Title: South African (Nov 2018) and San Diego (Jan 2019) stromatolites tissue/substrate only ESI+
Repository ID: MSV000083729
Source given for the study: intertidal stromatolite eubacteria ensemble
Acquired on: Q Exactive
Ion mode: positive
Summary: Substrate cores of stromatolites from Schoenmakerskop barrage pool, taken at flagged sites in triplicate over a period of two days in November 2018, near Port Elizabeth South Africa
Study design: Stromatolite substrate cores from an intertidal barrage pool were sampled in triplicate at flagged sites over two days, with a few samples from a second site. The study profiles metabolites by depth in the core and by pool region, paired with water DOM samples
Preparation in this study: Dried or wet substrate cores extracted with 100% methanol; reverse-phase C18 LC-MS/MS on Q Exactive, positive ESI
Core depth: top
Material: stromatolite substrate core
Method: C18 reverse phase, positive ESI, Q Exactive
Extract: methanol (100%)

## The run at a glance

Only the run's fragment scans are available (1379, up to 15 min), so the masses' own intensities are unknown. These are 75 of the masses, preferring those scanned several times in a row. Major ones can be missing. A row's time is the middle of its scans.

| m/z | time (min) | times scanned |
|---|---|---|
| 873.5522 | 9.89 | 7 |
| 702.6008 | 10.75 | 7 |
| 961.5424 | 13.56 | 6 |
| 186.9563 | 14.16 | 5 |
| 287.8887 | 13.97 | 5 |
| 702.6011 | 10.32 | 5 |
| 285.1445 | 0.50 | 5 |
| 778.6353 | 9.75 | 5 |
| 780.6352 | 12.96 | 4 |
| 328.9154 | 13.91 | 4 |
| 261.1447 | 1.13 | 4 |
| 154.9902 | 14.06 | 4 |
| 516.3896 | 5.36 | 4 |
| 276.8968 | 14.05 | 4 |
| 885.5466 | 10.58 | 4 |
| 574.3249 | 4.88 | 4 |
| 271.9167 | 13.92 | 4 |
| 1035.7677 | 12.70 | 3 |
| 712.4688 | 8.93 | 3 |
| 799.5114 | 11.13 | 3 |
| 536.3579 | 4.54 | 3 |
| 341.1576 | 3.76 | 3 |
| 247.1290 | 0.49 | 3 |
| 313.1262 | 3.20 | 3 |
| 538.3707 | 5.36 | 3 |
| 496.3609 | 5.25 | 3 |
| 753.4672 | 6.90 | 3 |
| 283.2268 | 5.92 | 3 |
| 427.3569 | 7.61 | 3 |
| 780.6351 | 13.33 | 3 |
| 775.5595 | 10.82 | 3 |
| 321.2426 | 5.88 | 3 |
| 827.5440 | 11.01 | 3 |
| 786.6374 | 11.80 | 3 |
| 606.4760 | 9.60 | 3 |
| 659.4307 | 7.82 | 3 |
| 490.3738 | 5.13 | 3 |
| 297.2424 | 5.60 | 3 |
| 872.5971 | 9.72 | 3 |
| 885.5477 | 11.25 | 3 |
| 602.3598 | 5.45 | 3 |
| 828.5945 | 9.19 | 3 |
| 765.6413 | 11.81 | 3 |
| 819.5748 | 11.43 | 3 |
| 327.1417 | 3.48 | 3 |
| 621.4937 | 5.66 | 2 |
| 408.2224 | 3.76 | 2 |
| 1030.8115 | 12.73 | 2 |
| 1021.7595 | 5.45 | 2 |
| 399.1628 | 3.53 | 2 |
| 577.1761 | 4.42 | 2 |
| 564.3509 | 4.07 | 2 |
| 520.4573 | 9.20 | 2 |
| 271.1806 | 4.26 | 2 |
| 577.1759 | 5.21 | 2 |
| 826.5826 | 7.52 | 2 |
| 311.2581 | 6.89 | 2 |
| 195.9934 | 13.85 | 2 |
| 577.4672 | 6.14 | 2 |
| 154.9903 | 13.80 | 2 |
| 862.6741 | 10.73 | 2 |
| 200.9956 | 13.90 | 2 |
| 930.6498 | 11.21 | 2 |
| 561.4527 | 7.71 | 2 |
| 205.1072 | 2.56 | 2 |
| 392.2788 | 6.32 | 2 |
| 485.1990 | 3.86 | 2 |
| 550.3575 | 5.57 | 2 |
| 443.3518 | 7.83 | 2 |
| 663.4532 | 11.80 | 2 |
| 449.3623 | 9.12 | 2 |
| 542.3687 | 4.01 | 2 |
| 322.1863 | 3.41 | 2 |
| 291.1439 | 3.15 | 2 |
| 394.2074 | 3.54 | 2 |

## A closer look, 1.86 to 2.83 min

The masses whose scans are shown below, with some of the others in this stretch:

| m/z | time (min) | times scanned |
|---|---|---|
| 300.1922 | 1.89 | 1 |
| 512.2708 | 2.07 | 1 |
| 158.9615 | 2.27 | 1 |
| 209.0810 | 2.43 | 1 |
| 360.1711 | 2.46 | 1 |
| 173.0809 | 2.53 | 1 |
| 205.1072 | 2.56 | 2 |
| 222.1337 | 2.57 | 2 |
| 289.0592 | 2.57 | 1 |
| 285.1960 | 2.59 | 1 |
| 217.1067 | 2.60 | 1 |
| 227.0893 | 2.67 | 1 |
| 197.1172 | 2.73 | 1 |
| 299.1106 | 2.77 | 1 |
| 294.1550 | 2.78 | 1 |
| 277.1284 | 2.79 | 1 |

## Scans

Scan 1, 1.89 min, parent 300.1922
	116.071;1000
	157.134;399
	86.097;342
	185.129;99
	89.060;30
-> Ion C14H26N3O4+, likely [M+H]+ of C14H25N3O4; structure open. Estimated probability 1.00. Likely class: Carboxylic acids and derivatives.
Possible structures for C14H25N3O4 [M+H]+ (probability): Ala-Ile-Pro, CCC(C)C(NC(=O)C(C)N)C(=O)N1CCCC1C(=O)O 11%; Ala-Leu-Pro, CC(C)CC(NC(=O)C(C)N)C(=O)N1CCCC1C(=O)O 9%; none of these 80%

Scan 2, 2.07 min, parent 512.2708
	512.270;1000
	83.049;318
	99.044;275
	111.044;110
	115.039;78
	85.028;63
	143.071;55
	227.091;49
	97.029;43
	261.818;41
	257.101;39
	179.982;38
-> Formula candidates: C22H42NO12+ 0.87. Under C22H42NO12+: fragment formulas: 99.044 C5H7O2+, 83.049 C5H7O+. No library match.

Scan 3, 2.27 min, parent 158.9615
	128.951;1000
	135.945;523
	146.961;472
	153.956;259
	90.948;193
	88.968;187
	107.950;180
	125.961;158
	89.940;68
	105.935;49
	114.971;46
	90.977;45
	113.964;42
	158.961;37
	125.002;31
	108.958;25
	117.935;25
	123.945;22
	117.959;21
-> Reads as salt cluster ion. Estimated probability 0.80.

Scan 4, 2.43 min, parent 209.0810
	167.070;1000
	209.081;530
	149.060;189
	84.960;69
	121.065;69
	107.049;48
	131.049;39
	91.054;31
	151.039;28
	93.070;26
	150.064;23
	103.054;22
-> Ion formula C11H13O4+; adduct and structure open. Estimated probability 0.92.

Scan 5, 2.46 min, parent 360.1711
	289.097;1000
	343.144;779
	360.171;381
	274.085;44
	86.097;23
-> Ion formula probably C22H22N3O2+. Estimated probability 0.74.

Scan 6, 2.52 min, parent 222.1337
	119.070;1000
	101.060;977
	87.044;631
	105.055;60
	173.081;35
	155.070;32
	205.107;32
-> Ion formula C9H20NO5+; adduct and structure open. Estimated probability 1.00.

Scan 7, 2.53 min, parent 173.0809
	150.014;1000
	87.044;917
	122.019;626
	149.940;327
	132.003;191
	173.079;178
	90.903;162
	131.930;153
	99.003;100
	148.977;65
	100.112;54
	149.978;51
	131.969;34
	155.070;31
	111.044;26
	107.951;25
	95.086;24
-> Ion formula probably C8H13O4+. May be an in-source fragment. Some main peaks are unassigned, so the spectrum may be mixed.

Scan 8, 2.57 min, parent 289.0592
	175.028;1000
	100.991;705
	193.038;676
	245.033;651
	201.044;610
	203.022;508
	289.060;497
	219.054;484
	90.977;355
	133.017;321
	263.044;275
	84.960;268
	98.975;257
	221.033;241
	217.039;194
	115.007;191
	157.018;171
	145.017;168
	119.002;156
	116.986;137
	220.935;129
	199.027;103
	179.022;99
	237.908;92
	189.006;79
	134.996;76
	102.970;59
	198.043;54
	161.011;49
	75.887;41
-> Probably not a sample metabolite as such: calcium adduct ion, CaC10H17O7+. Estimated probability 0.75.

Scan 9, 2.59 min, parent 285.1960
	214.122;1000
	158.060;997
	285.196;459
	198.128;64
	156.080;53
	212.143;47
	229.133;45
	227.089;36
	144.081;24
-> Ion C18H25N2O+, likely [M+H]+ of C18H24N2O; structure open. Estimated probability 0.90.

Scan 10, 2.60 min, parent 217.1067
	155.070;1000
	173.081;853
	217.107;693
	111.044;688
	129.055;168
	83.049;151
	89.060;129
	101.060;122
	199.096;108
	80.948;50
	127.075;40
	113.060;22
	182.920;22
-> Neutral losses: H2O to 199.096. Assigned product ions: 173.081 C8H13O4+, 155.070 C8H11O3+. [M+H]+ of C10H16O5; best candidate, uncertain: Lactone G (AA-DEG), O=C1CCCCC(=O)OCCOCCO1. Estimated probability 0.62.
Possible structures for C10H16O5 [M+H]+ (probability): Lactone G (AA-DEG), O=C1CCCCC(=O)OCCOCCO1 62%; none of these 38%

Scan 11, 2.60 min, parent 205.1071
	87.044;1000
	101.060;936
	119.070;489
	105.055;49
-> Fragments: 119.070 C5H11O3+, 105.055 C4H9O3+, 101.060 C5H9O2+, 87.044 C4H7O2+. Ion C9H17O5+, likely [M+H]+ of C9H16O5; structure open. Estimated probability 0.99.

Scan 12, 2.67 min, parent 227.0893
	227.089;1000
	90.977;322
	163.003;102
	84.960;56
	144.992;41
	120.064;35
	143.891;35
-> Ion formula C9H16NaO5+; adduct and structure open. Another ion of the same compound would help confirm this.

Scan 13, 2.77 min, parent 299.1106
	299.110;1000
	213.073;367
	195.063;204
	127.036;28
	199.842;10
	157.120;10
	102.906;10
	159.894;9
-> Fragment formulas: 213.073 C8H14NaO5+, 195.063 C8H12NaO4+. Likely 3R-[3R-(3R-Hydroxybutyryloxy)-butyryloxy)buteric acid, CC(O)CC(=O)OC(C)CC(=O)OC(C)CC(=O)O (C12H20O7, [M+Na]+). Estimated probability 0.71.
Possible structures for C12H20O7 [M+Na]+ (probability): 3R-[3R-(3R-Hydroxybutyryloxy)-butyryloxy)buteric acid, CC(O)CC(=O)OC(C)CC(=O)OC(C)CC(=O)O 71%; none of these 29%

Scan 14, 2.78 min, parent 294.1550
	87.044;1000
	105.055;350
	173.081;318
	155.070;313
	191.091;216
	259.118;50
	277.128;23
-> Elutes with scan 13, and together they fit one molecule, C12H20O7, as [M+Na]+ there and [M+NH4]+ here. [M+NH4]+ of C12H20O7; best candidate, uncertain: 3R-[3R-(3R-Hydroxybutyryloxy)-butyryloxy)buteric acid, CC(O)CC(=O)OC(C)CC(=O)OC(C)CC(=O)O. Estimated probability 0.70. Likely class: Carboxylic acids and derivatives.
Possible structures for C12H20O7 [M+NH4]+ (probability): 3R-[3R-(3R-Hydroxybutyryloxy)-butyryloxy)buteric acid, CC(O)CC(=O)OC(C)CC(=O)OC(C)CC(=O)O 70%; none of these 30%

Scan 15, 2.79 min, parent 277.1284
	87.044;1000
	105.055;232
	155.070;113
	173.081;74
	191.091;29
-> Appears at about the same time as scan 13, and the two masses fit one molecule, C12H20O7, as [M+Na]+ there and [M+H]+ here. Assigned product ions: 173.081 C8H13O4+, 155.070 C8H11O3+, 105.055 C4H9O3+, 87.044 C4H7O2+. [M+H]+ of C12H20O7; best candidate, uncertain: 3R-[3R-(3R-Hydroxybutyryloxy)-butyryloxy)buteric acid, CC(O)CC(=O)OC(C)CC(=O)OC(C)CC(=O)O. Estimated probability 0.54.
Possible structures for C12H20O7 [M+H]+ (probability): 3R-[3R-(3R-Hydroxybutyryloxy)-butyryloxy)buteric acid, CC(O)CC(=O)OC(C)CC(=O)OC(C)CC(=O)O 54%; none of these 46%

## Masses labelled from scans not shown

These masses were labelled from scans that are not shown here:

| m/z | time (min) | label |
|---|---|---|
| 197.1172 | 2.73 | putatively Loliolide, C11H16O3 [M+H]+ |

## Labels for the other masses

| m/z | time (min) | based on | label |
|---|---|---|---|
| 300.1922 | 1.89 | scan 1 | probably C14H25N3O4 [M+H]+ |
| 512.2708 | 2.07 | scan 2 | not assigned |
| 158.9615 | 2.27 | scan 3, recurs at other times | probably a salt cluster ion (perhaps background, or a peak's tail) |
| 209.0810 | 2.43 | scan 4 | C11H13O4+ |
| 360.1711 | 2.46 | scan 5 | tentatively C22H22N3O2+ |
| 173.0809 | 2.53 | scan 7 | tentatively C8H13O4+ (the spectrum may be mixed) |
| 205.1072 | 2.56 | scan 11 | probably C9H16O5 [M+H]+ |
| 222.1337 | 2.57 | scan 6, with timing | probably [M+NH4]+ of the molecule that gives 205.1072 (C9H16O5) |
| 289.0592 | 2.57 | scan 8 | probably a calcium adduct ion |
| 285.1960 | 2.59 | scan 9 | probably C18H24N2O [M+H]+ |
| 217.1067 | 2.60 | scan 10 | tentatively Lactone G (AA-DEG), C10H16O5 [M+H]+, usually a lab contaminant |
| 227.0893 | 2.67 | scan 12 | probably C9H16NaO5+ |
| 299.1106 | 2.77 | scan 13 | likely 3R-[3R-(3R-Hydroxybutyryloxy)-butyryloxy)buteric acid, C12H20O7 [M+Na]+ |
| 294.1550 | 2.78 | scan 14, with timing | probably [M+NH4]+ of the molecule that gives 299.1106 (C12H20O7) |
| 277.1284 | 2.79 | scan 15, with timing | probably [M+H]+ of the molecule that gives 299.1106 (C12H20O7) |

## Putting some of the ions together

- At 2.56 min, 2 masses probably come from one molecule, C9H16O5: 205.1072 [M+H]+ and 222.1337 [M+NH4]+.
- At 2.77 min, 3 masses probably come from one molecule, likely 3R-[3R-(3R-Hydroxybutyryloxy)-butyryloxy)buteric acid (C12H20O7): 299.1106 [M+Na]+, 277.1284 [M+H]+ and 294.1550 [M+NH4]+.